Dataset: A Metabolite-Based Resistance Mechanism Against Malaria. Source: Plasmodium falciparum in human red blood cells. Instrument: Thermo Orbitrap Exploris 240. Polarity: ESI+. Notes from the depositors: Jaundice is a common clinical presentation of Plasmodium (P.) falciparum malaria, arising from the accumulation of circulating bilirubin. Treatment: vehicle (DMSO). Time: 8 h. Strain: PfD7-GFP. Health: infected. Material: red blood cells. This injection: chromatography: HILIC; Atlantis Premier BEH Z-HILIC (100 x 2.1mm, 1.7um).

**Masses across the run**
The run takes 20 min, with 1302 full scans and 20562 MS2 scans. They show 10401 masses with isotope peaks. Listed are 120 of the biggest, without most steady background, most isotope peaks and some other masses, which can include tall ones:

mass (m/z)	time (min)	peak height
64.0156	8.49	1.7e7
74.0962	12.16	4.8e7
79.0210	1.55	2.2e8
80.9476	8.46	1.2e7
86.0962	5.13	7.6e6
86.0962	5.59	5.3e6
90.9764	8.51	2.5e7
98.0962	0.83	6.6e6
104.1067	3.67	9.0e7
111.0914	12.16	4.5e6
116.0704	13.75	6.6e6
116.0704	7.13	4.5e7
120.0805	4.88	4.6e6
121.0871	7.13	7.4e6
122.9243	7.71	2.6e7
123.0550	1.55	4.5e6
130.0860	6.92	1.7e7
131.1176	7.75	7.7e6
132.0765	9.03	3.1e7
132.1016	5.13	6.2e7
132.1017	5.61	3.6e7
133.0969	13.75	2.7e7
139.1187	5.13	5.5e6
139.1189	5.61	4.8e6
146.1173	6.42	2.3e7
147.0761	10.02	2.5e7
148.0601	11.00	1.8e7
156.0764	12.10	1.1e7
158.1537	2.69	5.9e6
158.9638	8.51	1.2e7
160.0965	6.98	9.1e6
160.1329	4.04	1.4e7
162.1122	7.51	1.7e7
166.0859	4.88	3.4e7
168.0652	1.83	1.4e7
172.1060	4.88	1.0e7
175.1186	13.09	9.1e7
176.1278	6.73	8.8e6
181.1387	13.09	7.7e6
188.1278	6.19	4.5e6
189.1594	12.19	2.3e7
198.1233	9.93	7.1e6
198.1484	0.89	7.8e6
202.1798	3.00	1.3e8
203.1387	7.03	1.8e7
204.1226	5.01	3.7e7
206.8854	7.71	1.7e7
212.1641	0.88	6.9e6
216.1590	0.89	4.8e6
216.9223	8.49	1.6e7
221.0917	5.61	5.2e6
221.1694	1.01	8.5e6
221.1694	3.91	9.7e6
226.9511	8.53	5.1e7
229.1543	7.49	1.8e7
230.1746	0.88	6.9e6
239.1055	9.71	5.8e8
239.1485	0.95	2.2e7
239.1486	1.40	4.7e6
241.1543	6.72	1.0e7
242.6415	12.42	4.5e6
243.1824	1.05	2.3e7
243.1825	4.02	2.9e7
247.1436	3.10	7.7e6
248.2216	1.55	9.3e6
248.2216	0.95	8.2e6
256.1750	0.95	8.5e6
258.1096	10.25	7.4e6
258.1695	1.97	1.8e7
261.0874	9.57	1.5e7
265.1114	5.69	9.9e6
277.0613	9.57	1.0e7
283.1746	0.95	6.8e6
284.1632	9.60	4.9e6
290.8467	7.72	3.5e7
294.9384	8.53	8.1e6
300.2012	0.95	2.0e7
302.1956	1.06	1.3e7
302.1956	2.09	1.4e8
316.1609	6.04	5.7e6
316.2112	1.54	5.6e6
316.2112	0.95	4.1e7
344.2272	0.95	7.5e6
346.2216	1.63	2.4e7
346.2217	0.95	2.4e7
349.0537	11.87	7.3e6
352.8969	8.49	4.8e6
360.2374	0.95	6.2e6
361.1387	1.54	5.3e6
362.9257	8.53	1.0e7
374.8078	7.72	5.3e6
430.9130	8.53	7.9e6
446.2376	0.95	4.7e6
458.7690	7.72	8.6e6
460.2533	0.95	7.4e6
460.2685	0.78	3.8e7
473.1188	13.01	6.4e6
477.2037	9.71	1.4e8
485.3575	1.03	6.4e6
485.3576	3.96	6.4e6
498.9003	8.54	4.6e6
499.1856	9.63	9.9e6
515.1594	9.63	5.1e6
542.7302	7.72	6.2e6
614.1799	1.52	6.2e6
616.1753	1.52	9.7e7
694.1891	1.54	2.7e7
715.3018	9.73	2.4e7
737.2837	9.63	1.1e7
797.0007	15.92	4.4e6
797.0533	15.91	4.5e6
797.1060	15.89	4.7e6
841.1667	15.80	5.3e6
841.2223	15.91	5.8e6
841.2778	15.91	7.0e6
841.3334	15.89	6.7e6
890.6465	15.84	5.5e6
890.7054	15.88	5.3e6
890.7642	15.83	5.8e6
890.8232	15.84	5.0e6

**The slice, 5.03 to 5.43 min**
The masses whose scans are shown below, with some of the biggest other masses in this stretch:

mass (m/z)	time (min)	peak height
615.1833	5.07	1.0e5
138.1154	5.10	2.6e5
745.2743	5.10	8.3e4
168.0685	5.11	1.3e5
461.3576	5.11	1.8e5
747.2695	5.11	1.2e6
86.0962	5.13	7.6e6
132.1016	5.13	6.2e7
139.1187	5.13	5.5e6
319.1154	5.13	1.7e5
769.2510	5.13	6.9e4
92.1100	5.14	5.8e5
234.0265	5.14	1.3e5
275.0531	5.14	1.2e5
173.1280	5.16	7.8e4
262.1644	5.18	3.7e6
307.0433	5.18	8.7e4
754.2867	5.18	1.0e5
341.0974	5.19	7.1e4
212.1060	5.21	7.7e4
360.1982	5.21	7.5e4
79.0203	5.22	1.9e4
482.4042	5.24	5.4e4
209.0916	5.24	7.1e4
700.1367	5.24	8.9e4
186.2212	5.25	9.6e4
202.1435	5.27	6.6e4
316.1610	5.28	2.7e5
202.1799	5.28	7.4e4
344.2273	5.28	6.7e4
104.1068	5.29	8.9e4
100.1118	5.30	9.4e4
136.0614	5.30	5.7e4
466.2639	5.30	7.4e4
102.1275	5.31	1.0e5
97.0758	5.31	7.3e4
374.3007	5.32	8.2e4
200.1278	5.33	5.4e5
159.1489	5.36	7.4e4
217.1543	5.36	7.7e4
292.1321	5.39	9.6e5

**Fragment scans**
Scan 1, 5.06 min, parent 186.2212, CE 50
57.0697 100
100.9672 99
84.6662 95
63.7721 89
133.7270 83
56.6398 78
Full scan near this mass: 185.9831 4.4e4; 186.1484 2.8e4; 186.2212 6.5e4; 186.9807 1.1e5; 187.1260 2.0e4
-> Ion formula C12H28N+; adduct and structure open. Some main peaks are unassigned, so the spectrum may be mixed. The spectrum may be mixed.

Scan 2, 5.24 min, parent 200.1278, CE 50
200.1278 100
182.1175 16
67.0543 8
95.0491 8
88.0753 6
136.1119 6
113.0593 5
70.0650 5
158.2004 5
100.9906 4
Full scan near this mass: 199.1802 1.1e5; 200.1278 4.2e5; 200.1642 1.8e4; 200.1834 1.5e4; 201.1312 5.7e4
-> C10H18NO3+; most likely C10H17NO3 as [M+H]+. No structure assigned.
Assigned peaks: 67.0543 C5H7+; 70.0650 C4H8N+; 88.0753 C4H10NO+; 95.0491 C6H7O+; 113.0593 C6H9O2+; 136.1119 C9H14N+; 182.1175 C10H16NO2+; 200.1278 precursor

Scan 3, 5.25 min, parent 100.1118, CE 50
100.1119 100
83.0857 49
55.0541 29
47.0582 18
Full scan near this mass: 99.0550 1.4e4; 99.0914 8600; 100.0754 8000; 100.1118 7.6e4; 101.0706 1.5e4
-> Ion formula C6H14N+; adduct and structure open.
Assigned peaks: 55.0541 C4H7+; 83.0857 C6H11+; 100.1119 precursor

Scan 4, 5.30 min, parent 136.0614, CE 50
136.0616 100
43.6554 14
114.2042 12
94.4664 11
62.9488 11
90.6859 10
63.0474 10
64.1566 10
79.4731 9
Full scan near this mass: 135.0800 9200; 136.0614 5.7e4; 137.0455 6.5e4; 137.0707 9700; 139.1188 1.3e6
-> Ion formula C5H6N5+; adduct and structure open. A better scan would help confirm this.

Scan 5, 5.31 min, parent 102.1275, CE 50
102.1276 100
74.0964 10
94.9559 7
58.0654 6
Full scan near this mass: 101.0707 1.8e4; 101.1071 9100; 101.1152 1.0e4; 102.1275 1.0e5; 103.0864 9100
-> C6H16N+; most likely C6H15N as [M+H]+. No structure assigned. Class: Organonitrogen compounds.
Assigned peaks: 58.0654 C3H8N+; 74.0964 C4H12N+; 102.1276 precursor
Possible structures for C6H15N [M+H]+ (probability): Triethylamine, CCN(CC)CC: 41%; hexylamine, CCCCCCN: 16%; 1,3-Dimethylbutylamine, CC(C)CC(C)N: 4%; none of these: 39%

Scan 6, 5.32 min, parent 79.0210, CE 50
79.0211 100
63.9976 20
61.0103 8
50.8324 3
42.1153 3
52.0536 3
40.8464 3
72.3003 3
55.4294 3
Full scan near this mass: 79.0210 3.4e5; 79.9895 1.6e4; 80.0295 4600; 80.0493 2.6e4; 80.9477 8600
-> Tentatively Dimethyl sulfoxide, C[S+](C)[O-] or a related isomer (C2H6OS, [M+H]+).
Assigned peaks: 61.0103 C2H5S+; 79.0211 precursor
Possible structures for C2H6OS [M+H]+ (probability): Dimethyl sulfoxide, C[S+](C)[O-]: 43%; 2-Mercaptoethanol, OCCS: 10%; 1-sulfanylethanol, CC(O)S: 7%; none of these: 40%

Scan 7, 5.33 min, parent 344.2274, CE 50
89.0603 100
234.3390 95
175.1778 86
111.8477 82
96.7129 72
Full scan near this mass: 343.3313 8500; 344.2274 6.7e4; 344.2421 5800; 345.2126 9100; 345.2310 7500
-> [M+NH4]+ of C14H30O8; best candidate, uncertain: heptaethylene glycol, OCCOCCOCCOCCOCCOCCOCCO. Some main peaks are unassigned, so the spectrum may be mixed.

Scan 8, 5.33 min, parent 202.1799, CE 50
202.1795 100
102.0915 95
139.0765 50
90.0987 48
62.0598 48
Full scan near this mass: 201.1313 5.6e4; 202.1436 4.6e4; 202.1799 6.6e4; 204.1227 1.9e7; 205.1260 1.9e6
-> [M+H]+ of C11H23NO2, probably 4-Hydroxy-1-(2-hydroxyethyl)-2,2,6,6-tetramethylpiperidine, CC1(C)CC(O)CC(C)(C)N1CCO. The spectrum may be mixed.
Assigned peaks: 62.0598 C2H8NO+; 102.0915 C5H12NO+; 202.1795 precursor
Possible structures for C11H23NO2 [M+H]+ (probability): 4-Hydroxy-1-(2-hydroxyethyl)-2,2,6,6-tetramethylpiperidine, CC1(C)CC(O)CC(C)(C)N1CCO: 71%; 1-(methoxymethyl)-2,2,6,6-tetramethylpiperidin-4-ol, COCN1C(C)(C)CC(O)CC1(C)C: 3%; none of these: 26%

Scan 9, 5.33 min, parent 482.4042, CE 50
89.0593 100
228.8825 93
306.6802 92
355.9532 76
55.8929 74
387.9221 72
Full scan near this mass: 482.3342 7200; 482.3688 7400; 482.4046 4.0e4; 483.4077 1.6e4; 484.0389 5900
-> Tentative composition C25H56NO7+. A better scan would help confirm this. Some main peaks are unassigned, so the spectrum may be mixed.

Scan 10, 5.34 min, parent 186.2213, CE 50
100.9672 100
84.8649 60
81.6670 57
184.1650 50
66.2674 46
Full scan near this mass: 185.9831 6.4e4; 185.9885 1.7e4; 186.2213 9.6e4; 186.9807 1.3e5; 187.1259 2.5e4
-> Ion formula C12H28N+; adduct and structure open. Some main peaks are unassigned, so the spectrum may be mixed. The spectrum may be mixed.

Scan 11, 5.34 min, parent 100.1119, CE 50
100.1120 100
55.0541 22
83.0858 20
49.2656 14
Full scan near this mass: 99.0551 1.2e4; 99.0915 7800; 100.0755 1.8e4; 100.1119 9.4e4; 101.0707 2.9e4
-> Ion formula C6H14N+; adduct and structure open.
Assigned peaks: 55.0541 C4H7+; 83.0858 C6H11+; 100.1120 precursor

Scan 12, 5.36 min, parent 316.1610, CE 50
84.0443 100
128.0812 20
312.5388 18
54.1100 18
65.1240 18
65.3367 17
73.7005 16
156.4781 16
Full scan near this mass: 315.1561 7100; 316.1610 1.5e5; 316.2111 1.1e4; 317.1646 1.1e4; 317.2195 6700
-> C12H22N5O5+; most likely C12H21N5O5 as [M+H]+. No structure assigned.
Assigned peaks: 84.0443 C4H6NO+; 128.0812 C5H10N3O+
Possible structures for C12H21N5O5 [M+H]+ (probability): N2-Acetyl-glutaminyl-glutamamide, CC(=O)NC(CCC(N)=O)C(=O)NC(CCC(N)=O)C(N)=O: 41%; none of these: 59%

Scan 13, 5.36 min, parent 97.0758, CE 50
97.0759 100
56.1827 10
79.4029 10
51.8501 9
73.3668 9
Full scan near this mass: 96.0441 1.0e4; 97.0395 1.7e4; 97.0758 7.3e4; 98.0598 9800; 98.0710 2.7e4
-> Ion formula C5H9N2+; adduct and structure open. A better scan would help confirm this.

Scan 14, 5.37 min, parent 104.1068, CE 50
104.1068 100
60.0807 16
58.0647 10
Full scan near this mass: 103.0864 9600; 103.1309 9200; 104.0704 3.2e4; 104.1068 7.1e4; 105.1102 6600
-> [M]+ of C5H14NO: Choline, C[N+](C)(C)CCO. Class: Organonitrogen compounds.
Assigned peaks: 58.0647 C3H8N+ dimethyliminium; 60.0807 C3H10N+ protonated trimethylamine; 104.1068 precursor
Possible structures for C5H14NO [M]+ (probability): Choline, C[N+](C)(C)CCO: 93%; none of these: 7%

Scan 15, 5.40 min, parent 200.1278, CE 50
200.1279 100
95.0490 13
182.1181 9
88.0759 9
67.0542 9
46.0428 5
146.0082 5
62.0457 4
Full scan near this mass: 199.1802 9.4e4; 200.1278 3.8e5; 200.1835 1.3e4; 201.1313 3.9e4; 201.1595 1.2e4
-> Ion formula C10H18NO3+; adduct and structure open.
Assigned peaks: 67.0542 C5H7+; 88.0759 C4H10NO+; 95.0490 C6H7O+; 182.1181 C10H16NO2+; 200.1279 precursor

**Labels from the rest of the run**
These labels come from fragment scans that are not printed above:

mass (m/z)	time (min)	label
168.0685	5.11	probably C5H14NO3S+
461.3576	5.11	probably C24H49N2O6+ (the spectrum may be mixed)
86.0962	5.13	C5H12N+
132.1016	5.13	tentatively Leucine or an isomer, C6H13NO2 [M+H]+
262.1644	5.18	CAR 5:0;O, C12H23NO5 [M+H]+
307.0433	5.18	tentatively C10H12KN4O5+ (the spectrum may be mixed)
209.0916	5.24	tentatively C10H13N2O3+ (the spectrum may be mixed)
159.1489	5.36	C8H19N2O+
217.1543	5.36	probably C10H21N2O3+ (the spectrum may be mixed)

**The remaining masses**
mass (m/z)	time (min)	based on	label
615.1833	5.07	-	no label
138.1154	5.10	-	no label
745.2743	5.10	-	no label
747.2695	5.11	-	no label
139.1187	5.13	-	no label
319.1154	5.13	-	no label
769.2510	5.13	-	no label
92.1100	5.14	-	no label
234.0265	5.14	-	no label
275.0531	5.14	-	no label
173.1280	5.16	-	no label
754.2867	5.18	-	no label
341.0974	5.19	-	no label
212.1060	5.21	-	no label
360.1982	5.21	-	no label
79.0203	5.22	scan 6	tentatively Dimethyl sulfoxide or an isomer, C2H6OS [M+H]+, usually a lab contaminant
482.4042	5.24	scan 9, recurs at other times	tentatively C25H56NO7+ (the spectrum may be mixed) (perhaps background, or a peak's tail)
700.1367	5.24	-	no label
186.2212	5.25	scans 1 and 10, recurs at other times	probably C12H28N+ (the spectrum may be mixed) (perhaps background, or a peak's tail)
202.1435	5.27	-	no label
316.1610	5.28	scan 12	probably C12H21N5O5 [M+H]+
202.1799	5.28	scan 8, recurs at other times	likely 4-Hydroxy-1-(2-hydroxyethyl)-2,2,6,6-tetramethylpiperidine, C11H23NO2 [M+H]+ (the spectrum may be mixed), usually a lab contaminant (perhaps background, or a peak's tail)
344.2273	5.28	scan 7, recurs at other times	tentatively heptaethylene glycol, C14H30O8 [M+NH4]+ (the spectrum may be mixed), usually a lab contaminant (perhaps background, or a peak's tail)
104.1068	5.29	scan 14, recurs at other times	Choline, C5H14NO [M]+ (perhaps background, or a peak's tail)
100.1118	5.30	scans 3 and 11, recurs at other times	C6H14N+ (perhaps background, or a peak's tail)
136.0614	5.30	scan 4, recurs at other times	probably C5H6N5+ (perhaps background, or a peak's tail)
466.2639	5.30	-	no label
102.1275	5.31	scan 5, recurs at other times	probably C6H15N [M+H]+ (perhaps background, or a peak's tail)
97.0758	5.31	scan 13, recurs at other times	probably C5H9N2+ (perhaps background, or a peak's tail)
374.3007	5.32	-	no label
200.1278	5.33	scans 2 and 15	probably C10H17NO3 [M+H]+
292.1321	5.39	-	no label